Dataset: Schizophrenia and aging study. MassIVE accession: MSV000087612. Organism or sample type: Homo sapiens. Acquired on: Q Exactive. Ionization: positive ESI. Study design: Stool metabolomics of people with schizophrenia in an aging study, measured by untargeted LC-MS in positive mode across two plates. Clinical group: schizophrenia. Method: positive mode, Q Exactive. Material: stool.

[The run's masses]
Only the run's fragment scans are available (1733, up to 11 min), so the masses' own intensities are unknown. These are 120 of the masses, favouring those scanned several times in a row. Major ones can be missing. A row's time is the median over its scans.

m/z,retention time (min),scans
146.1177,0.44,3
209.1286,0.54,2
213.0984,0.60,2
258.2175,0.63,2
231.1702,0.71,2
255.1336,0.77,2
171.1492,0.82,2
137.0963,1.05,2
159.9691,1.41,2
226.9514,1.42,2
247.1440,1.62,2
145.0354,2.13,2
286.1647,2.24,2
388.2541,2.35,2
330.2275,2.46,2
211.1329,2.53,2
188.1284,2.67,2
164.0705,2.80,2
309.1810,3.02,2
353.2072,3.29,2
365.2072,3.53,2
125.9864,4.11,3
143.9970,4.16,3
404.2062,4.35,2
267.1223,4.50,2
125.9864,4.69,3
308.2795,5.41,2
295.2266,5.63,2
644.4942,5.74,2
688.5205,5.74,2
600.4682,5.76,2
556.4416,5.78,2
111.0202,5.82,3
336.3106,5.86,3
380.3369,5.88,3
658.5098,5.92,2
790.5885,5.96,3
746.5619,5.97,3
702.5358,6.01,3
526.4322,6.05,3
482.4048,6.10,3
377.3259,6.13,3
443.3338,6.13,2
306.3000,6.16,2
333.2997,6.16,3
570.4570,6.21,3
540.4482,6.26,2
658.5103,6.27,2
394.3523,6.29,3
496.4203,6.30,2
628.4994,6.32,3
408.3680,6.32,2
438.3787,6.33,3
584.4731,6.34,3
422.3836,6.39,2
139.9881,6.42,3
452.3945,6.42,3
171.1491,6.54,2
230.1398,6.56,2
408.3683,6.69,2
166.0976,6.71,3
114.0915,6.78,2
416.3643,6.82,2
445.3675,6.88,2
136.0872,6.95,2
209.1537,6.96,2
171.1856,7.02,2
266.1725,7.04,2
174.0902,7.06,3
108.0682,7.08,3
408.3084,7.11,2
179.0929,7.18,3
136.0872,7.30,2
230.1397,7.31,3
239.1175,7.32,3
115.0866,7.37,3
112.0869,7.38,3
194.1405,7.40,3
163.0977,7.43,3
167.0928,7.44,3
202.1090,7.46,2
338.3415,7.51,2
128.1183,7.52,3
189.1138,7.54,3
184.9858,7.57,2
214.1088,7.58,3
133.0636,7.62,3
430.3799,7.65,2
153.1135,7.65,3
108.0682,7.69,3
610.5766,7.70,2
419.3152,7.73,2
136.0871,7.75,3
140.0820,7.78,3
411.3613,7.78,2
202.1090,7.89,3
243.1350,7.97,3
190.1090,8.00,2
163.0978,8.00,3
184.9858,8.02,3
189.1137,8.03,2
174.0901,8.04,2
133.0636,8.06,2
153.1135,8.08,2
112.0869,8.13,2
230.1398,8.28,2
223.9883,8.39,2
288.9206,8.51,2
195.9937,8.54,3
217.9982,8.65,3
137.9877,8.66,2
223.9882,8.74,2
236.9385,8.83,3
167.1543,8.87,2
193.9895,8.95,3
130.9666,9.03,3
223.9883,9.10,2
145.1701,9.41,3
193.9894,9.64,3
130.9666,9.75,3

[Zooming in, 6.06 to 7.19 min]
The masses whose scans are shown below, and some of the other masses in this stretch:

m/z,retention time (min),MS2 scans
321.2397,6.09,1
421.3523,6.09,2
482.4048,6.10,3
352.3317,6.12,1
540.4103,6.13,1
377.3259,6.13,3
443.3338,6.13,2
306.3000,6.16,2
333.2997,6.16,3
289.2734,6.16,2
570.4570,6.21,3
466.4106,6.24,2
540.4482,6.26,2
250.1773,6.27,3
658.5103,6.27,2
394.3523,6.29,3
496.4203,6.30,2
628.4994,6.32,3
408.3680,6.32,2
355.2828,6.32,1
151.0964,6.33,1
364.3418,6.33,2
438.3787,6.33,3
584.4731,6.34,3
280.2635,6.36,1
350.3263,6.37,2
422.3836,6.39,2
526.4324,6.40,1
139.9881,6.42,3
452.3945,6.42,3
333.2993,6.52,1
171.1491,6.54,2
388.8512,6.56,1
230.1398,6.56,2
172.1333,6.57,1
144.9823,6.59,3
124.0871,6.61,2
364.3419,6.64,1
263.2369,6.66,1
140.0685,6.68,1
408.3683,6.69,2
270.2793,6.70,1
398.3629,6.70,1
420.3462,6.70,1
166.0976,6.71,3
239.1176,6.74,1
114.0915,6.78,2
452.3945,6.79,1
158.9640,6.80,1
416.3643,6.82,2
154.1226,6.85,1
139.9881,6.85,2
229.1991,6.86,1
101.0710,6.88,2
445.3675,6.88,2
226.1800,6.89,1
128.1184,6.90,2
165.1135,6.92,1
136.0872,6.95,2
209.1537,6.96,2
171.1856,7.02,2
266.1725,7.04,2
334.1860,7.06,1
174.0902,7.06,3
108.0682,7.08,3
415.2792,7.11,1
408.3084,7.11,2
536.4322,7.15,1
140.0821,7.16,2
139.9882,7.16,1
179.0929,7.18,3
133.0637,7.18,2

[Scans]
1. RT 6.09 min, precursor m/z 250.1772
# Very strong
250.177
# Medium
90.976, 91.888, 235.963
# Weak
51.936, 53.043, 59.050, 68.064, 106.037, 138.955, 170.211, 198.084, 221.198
Best ion formula, uncertain: C13H25NNaO2+. Another ion of the same compound would help confirm this.

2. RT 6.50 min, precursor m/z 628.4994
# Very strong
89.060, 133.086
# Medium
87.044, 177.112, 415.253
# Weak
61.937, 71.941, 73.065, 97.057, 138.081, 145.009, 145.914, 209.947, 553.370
Tentatively CCCCCCCCCCCCCCOCCOCCOCCOCCOCCOCCOCCOCCOCCO or a related isomer (C32H66O10, [M+NH4]+). Estimated probability 0.66. Likely class: Organooxygen compounds.
Peak assignments:
87.044: C4H7O2+
89.060: C4H9O2+
133.086: C6H13O3+
177.112: C8H17O4+
415.253: C18H39O10+

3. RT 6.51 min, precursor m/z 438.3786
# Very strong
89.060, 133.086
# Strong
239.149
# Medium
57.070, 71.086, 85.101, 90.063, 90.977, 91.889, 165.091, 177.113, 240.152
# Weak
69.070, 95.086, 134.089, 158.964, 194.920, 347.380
C23H52NO6+; most likely C23H48O6 as [M+NH4]+. No structure assigned. Estimated probability 0.88. Likely class: Organooxygen compounds.
Peak assignments:
57.070: C4H9+
71.086: C5H11+
85.101: C6H13+
95.086: C7H11+
165.091: C10H13O2+
239.149: C10H23O6+
Possible structures for C23H48O6 [M+NH4]+ (probability):
13% 2-[2-[2-[2-(2-tridecoxyethoxy)ethoxy]ethoxy]ethoxy]ethanol, CCCCCCCCCCCCCOCCOCCOCCOCCOCCO
8% CCCCCCCCCCCC(C)OCCOCCOCCOCCOCCO (in silico)
3% CCCCCCCC(CCCCC)OCCOCCOCCOCCOCCO
76% other

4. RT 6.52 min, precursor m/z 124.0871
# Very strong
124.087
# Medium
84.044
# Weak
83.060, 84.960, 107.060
Best ion formula, uncertain: C6H10N3+.

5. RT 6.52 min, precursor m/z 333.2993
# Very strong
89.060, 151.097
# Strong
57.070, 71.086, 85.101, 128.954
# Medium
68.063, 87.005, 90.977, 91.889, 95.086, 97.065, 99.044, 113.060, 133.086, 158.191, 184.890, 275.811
Tentatively 2-[2-(2-tridecoxyethoxy)ethoxy]ethanol, CCCCCCCCCCCCCOCCOCCOCCO or a related isomer (C19H40O4, [M+H]+). Estimated probability 0.62. Likely class: Organooxygen compounds.
Peak assignments:
57.070: C4H9+
71.086: C5H11+
85.101: C6H13+
95.086: C7H11+
97.065: C6H9O+
99.044: C5H7O2+
113.060: C6H9O2+
151.097: C6H15O4+

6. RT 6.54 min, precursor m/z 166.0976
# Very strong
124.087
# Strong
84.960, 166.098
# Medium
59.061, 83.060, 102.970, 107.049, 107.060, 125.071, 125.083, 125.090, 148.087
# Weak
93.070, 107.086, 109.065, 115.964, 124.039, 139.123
C8H12N3O+; most likely C8H11N3O as [M+H]+. No structure assigned. Estimated probability 0.86.
Peak assignments:
59.061: C2H7N2+
83.060: C4H7N2+ loss of C4H5NO
107.049: C7H7O+ loss of CH5N3
107.060: C6H7N2+ loss of C2H5NO
124.087: C6H10N3+ loss of C2H2O
125.071: C6H9N2O+ loss of C2H3N
148.087: C8H10N3+ loss of H2O
166.098: C8H12N3O+ precursor
Possible structures for C8H11N3O [M+H]+ (probability):
8% N-(2,4-diaminophenyl)acetamide, CC(=O)Nc1ccc(N)cc1N
5% CC(=O)Nc1cnc(C)nc1C (in silico)
3% N-(2,5-dimethylpyrimidin-4-yl)acetamide, CC(=O)Nc1nc(C)ncc1C (in silico)
84% other

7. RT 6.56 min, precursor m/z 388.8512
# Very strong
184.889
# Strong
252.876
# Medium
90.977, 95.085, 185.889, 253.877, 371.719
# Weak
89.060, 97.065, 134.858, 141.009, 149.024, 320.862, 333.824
Likely inorganic or metal-containing ion. Estimated probability 0.80.

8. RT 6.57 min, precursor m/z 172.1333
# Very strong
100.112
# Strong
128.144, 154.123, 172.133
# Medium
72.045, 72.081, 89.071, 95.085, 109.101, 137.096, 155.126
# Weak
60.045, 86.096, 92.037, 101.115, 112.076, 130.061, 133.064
[M+H]+ of C9H17NO2, probably gabapentin, NCC1(CC(=O)O)CCCCC1. Estimated probability 0.87.
Peak assignments:
60.045: C2H6NO+
72.045: C3H6NO+
72.081: C4H10N+
95.085: C7H11+ loss of C2H7NO2
100.112: C6H14N+ loss of C3H4O2
109.101: C8H13+ loss of CH5NO2
128.144: C8H18N+ loss of CO2
137.096: C9H13O+ loss of H2O + NH3
154.123: C9H16NO+ loss of H2O
172.133: C9H18NO2+ precursor
Possible structures for C9H17NO2 [M+H]+ (probability):
87% gabapentin, NCC1(CC(=O)O)CCCCC1
13% other

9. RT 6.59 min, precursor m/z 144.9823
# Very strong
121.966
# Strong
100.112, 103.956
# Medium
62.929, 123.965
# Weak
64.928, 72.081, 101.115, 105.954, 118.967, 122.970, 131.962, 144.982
Likely inorganic or metal-containing ion. Estimated probability 0.80.

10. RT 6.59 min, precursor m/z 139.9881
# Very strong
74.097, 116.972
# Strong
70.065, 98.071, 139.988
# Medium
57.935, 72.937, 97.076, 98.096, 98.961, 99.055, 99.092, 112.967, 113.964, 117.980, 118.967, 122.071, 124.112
Likely inorganic or metal-containing ion. This scan alone may not settle the call. Estimated probability 0.78.

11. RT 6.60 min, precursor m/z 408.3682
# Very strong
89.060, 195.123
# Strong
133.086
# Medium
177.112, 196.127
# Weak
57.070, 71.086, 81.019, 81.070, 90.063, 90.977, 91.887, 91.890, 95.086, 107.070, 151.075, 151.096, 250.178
Tentatively 2-[2-[2-(2-tetradecoxyethoxy)ethoxy]ethoxy]ethanol, CCCCCCCCCCCCCCOCCOCCOCCOCCO or a related isomer (C22H46O5, [M+NH4]+). Estimated probability 0.62.
Peak assignments:
71.086: C5H11+
151.096: C6H15O4+
195.123: C8H19O5+

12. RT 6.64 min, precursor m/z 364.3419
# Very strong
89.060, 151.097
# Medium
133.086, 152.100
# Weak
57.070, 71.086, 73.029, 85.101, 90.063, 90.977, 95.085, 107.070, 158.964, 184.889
Tentatively 2-[2-(2-tetradecoxyethoxy)ethoxy]ethanol, CCCCCCCCCCCCCCOCCOCCOCCO or a related isomer (C20H42O4, [M+NH4]+). Estimated probability 0.52. Likely class: Organooxygen compounds.
Peak assignments:
151.097: C6H15O4+

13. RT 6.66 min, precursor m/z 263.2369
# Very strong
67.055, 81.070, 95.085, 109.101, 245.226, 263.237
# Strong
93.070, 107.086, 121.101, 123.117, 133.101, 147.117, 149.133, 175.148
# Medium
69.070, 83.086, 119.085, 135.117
The ion is C18H31O+. Estimated probability 1.00. Likely class: Fatty Acyls.
Peak assignments:
67.055: C5H7+
69.070: C5H9+
81.070: C6H9+
83.086: C6H11+
93.070: C7H9+
95.085: C7H11+
107.086: C8H11+
109.101: C8H13+
119.085: C9H11+
121.101: C9H13+
123.117: C9H15+
133.101: C10H13+
135.117: C10H15+
147.117: C11H15+
149.133: C11H17+
175.148: C13H19+ loss of C5H12O
245.226: C18H29+ loss of H2O
263.237: C18H31O+ precursor

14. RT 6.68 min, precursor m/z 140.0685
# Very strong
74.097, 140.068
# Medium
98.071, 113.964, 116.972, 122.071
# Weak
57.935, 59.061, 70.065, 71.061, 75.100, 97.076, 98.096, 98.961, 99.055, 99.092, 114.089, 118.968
By mass alone: 98.071 C4H8N3+, 70.065 C4H8N+. No confident formula. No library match.

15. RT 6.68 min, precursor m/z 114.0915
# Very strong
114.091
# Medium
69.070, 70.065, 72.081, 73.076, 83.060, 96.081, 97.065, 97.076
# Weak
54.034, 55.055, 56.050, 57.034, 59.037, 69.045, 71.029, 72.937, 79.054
C6H12NO+; most likely C6H11NO as [M+H]+. No structure assigned. Estimated probability 0.75.
Peak assignments:
54.034: C3H4N+ loss of C3H8O
55.055: C4H7+ loss of C2H5NO
56.050: C3H6N+ loss of C3H6O
57.034: C3H5O+ loss of C3H7N
69.070: C5H9+ loss of CH3NO
70.065: C4H8N+ loss of C2H4O
72.081: C4H10N+ loss of C2H2O
79.054: C6H7+ loss of H2O + NH3
96.081: C6H10N+ loss of H2O
97.065: C6H9O+ loss of NH3
114.091: C6H12NO+ precursor

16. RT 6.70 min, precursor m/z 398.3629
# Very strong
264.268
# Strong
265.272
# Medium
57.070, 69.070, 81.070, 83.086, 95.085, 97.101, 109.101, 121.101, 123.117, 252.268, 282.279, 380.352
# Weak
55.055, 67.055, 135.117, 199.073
Likely the lipid Cer 24:1;O2 (C24H47NO3, [M+H]+). Estimated probability 0.85.
Peak assignments:
55.055: C4H7+
57.070: C4H9+
67.055: C5H7+
69.070: C5H9+
81.070: C6H9+
83.086: C6H11+
95.085: C7H11+
97.101: C7H13+
109.101: C8H13+
121.101: C9H13+
123.117: C9H15+
135.117: C10H15+
252.268: C17H34N+
264.268: C18H34N+
282.279: C18H36NO+
380.352: C24H46NO2+ loss of H2O

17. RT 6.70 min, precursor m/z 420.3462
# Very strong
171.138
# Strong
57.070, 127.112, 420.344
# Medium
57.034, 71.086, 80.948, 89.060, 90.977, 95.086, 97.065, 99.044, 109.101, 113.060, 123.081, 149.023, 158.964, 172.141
Elutes with scan 16, and together they fit one molecule, C24H47NO3, as [M+H]+ there and [M+Na]+ here. The ion is then C24H47NNaO3+.
Peak assignments:
57.034: C3H5O+
57.070: C4H9+
71.086: C5H11+
95.086: C7H11+
97.065: C6H9O+
99.044: C5H7O2+
109.101: C8H13+
113.060: C6H9O2+
123.081: C8H11O+
127.112: C8H15O+
171.138: C10H19O2+
420.344: C24H47NNaO3+ precursor

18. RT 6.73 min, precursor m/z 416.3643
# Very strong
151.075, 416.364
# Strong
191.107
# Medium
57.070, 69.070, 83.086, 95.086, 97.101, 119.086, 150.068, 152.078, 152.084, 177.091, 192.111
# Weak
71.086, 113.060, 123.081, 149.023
By mass alone: 151.075 C9H11O2+, 119.086 C9H11+, 97.101 C7H13+, 95.086 C7H11+, 83.086 C6H11+, 69.070 C5H9+, 57.070 C4H9+. No confident formula. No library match.

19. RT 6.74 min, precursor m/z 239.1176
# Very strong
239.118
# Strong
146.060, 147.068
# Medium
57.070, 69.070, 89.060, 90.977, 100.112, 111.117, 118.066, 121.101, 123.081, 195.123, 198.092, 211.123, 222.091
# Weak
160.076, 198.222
Best ion formula, uncertain: C15H15N2O+. The call may need more than this one scan. Estimated probability 0.84.
Peak assignments:
57.070: C4H9+
69.070: C5H9+
118.066: C8H8N+
123.081: C8H11O+
146.060: C9H8NO+ loss of C6H7N
147.068: C9H9NO+•
160.076: C10H10NO+ loss of C5H5N
198.092: C13H12NO+ loss of C2H3N
211.123: C14H15N2+ loss of CO
222.091: C15H12NO+ loss of NH3
239.118: C15H15N2O+ precursor

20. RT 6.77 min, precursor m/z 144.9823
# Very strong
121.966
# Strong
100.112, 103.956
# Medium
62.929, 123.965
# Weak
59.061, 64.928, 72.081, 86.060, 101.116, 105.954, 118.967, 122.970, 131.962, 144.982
Likely inorganic or metal-containing ion. Estimated probability 0.80.

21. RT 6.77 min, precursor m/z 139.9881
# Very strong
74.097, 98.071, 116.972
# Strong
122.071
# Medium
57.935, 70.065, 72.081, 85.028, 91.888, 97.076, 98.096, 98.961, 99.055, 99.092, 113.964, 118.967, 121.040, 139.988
No confident formula. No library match.

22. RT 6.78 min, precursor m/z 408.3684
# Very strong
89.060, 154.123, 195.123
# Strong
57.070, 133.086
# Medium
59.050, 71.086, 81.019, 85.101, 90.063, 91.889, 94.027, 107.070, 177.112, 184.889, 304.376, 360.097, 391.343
Best ion formula, uncertain: C22H50NO5+. Estimated probability 0.51.
Peak assignments:
57.070: C4H9+
59.050: C3H7O+
71.086: C5H11+
85.101: C6H13+
107.070: C4H11O3+
154.123: C9H16NO+
195.123: C8H19O5+
391.343: C22H47O5+ loss of NH3

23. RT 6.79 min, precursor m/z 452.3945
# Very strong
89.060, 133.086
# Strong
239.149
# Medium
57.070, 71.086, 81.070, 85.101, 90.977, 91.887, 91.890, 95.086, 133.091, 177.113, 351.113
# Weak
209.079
Likely CCCCCCCCCCCCCCOCCOCCOCCOCCOCCO or a close isomer (C24H50O6, [M+NH4]+). Estimated probability 0.73. Likely class: Organooxygen compounds.
Peak assignments:
57.070: C4H9+
71.086: C5H11+
81.070: C6H9+
85.101: C6H13+
95.086: C7H11+
239.149: C10H23O6+

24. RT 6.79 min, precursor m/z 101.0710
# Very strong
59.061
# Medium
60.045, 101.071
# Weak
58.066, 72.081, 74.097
C4H9N2O+; most likely C4H8N2O as [M+H]+. No structure assigned. Estimated probability 0.82. Likely class: Carboxylic acids and derivatives.
Peak assignments:
59.061: C2H7N2+ loss of C2H2O
60.045: C2H6NO+ loss of C2H3N
101.071: C4H9N2O+ precursor
Possible structures for C4H8N2O [M+H]+ (probability):
20% N-(1-aminoethylidene)acetamide, CC(=O)N=C(C)N
5% N-(methyliminomethyl)acetamide, CN=CNC(C)=O
75% other

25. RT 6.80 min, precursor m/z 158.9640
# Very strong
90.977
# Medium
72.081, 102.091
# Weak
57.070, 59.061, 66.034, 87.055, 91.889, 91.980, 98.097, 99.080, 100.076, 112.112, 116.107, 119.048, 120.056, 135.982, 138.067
Likely salt cluster ion. This scan alone may not settle the call. Estimated probability 0.78.

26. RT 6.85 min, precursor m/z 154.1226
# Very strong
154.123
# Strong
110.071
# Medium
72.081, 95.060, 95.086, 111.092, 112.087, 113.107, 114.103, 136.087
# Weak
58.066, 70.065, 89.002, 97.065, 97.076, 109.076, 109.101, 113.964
Best ion formula, uncertain: C9H16NO+.

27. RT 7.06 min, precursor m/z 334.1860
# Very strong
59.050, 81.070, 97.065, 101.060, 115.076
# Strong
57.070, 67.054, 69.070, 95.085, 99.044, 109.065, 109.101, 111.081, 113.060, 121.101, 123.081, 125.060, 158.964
C15H28NO7+; most likely C15H24O7 as [M+NH4]+. No structure assigned. Estimated probability 0.76.
Peak assignments:
57.070: C4H9+
59.050: C3H7O+
67.054: C5H7+
69.070: C5H9+
81.070: C6H9+
95.085: C7H11+
97.065: C6H9O+
99.044: C5H7O2+
101.060: C5H9O2+
109.065: C7H9O+
109.101: C8H13+
111.081: C7H11O+
113.060: C6H9O2+
115.076: C6H11O2+
121.101: C9H13+
123.081: C8H11O+
125.060: C7H9O2+

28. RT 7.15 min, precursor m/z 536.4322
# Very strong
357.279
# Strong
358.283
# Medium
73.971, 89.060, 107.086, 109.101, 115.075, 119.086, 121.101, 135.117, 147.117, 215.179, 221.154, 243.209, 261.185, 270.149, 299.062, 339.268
Best ion formula, uncertain: C32H58NO5+. This scan alone may not settle the call. Much of the strong signal is not assigned to this ion.

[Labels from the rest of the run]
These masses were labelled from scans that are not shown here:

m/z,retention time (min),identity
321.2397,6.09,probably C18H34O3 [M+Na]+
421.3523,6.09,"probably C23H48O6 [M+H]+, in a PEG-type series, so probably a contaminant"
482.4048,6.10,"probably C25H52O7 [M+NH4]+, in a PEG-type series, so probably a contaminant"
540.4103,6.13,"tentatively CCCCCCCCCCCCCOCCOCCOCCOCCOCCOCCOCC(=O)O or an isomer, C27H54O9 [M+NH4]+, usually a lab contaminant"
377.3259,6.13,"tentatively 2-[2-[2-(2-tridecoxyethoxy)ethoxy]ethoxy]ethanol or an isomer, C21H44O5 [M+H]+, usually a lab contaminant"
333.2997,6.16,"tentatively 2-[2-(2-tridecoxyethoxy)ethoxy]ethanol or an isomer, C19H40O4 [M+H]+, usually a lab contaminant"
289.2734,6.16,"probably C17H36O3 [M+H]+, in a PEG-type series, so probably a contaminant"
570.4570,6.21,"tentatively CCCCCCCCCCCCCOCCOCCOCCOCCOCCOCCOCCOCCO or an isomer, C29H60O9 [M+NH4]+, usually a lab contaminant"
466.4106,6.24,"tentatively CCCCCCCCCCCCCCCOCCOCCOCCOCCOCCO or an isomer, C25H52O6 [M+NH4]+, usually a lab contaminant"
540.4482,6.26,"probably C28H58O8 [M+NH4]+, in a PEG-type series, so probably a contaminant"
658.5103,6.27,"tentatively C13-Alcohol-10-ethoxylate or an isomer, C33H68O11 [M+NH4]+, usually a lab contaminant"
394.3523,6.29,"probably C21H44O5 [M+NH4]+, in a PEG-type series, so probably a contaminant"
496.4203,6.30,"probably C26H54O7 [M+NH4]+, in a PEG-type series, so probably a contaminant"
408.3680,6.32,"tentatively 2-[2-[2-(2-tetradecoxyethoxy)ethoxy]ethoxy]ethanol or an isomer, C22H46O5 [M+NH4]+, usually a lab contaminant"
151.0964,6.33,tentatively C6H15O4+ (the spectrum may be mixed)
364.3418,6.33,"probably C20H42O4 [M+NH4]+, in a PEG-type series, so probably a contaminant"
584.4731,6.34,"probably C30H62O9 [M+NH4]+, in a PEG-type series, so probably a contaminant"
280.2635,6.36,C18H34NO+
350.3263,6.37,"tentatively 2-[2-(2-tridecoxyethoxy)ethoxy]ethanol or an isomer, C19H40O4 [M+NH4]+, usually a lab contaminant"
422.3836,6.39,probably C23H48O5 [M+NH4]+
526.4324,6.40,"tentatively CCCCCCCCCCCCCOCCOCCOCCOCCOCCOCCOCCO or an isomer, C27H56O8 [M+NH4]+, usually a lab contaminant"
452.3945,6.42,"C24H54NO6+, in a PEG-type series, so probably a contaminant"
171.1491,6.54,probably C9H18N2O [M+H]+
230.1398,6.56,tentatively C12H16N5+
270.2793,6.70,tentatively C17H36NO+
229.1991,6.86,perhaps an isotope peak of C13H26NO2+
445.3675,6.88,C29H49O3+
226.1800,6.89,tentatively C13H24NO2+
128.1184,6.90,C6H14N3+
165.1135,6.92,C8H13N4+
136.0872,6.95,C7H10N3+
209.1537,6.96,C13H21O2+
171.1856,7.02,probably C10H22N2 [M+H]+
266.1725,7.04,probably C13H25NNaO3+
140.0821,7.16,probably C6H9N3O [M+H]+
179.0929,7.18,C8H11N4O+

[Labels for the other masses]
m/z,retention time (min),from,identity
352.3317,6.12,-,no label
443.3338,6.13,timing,"probably [M+Na]+ of the molecule that gives 421.3523 (C23H48O6), in a PEG-type series, so probably a contaminant"
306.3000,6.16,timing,"probably [M+NH4]+ of the molecule that gives 289.2734 (C17H36O3), in a PEG-type series, so probably a contaminant"
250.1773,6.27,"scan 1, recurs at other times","tentatively C13H25NNaO2+ (perhaps background, or a peak's tail)"
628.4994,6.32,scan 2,"tentatively CCCCCCCCCCCCCCOCCOCCOCCOCCOCCOCCOCCOCCOCCO or an isomer, C32H66O10 [M+NH4]+, usually a lab contaminant"
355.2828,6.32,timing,"probably [M+Na]+ of the molecule that gives 350.3263 (tentatively 2-[2-(2-tridecoxyethoxy)ethoxy]ethanol or an isomer), usually a lab contaminant"
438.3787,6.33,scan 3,"probably C23H48O6 [M+NH4]+, in a PEG-type series, so probably a contaminant"
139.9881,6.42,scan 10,probably an inorganic or metal-containing ion
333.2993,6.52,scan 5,"tentatively 2-[2-(2-tridecoxyethoxy)ethoxy]ethanol or an isomer, C19H40O4 [M+H]+, usually a lab contaminant"
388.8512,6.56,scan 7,probably an inorganic or metal-containing ion
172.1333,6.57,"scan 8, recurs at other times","likely gabapentin, C9H17NO2 [M+H]+ (perhaps background, or a peak's tail)"
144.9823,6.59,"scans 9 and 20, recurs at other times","probably an inorganic or metal-containing ion (perhaps background, or a peak's tail)"
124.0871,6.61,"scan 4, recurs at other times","tentatively C6H10N3+ (perhaps background, or a peak's tail)"
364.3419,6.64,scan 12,"tentatively 2-[2-(2-tetradecoxyethoxy)ethoxy]ethanol or an isomer, C20H42O4 [M+NH4]+, usually a lab contaminant"
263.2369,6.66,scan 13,C18H31O+
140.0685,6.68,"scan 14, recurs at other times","no label (perhaps background, or a peak's tail)"
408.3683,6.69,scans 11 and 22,"tentatively 2-[2-[2-(2-tetradecoxyethoxy)ethoxy]ethoxy]ethanol or an isomer, C22H46O5 [M+NH4]+, usually a lab contaminant"
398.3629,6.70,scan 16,"likely Cer 24:1;O2, C24H47NO3 [M+H]+"
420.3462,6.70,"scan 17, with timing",probably [M+Na]+ of the molecule that gives 398.3629 (likely Cer 24:1;O2)
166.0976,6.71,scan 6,probably C8H11N3O [M+H]+
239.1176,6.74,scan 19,tentatively C15H15N2O+
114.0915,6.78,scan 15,probably C6H11NO [M+H]+
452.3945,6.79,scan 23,"likely CCCCCCCCCCCCCCOCCOCCOCCOCCOCCO or an isomer, C24H50O6 [M+NH4]+, usually a lab contaminant"
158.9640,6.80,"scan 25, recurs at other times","probably a salt cluster ion (perhaps background, or a peak's tail)"
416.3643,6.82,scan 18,no label
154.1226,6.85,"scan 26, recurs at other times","tentatively C9H16NO+ (perhaps background, or a peak's tail)"
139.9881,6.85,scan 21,no label
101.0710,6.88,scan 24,probably C4H8N2O [M+H]+
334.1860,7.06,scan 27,probably C15H24O7 [M+NH4]+
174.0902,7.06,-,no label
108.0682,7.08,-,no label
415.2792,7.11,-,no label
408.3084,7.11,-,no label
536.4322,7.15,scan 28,tentatively C32H58NO5+ (the spectrum may be mixed)
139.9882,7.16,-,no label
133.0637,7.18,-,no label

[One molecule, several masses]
- At 6.09 min, 2 masses probably come from one molecule, C23H48O6, in a PEG-type series, so probably a contaminant: 421.3523 [M+H]+ and 443.3338 [M+Na]+.
- At 6.16 min, 2 masses probably come from one molecule, C17H36O3, in a PEG-type series, so probably a contaminant: 289.2734 [M+H]+ and 306.3000 [M+NH4]+.
- At 6.37 min, 2 masses probably come from one molecule, tentatively 2-[2-(2-tridecoxyethoxy)ethoxy]ethanol or an isomer (C19H40O4), usually a lab contaminant: 350.3263 [M+NH4]+ and 355.2828 [M+Na]+.
- At 6.70 min, 2 masses probably come from one molecule, likely Cer 24:1;O2 (C24H47NO3): 398.3629 [M+H]+ and 420.3462 [M+Na]+.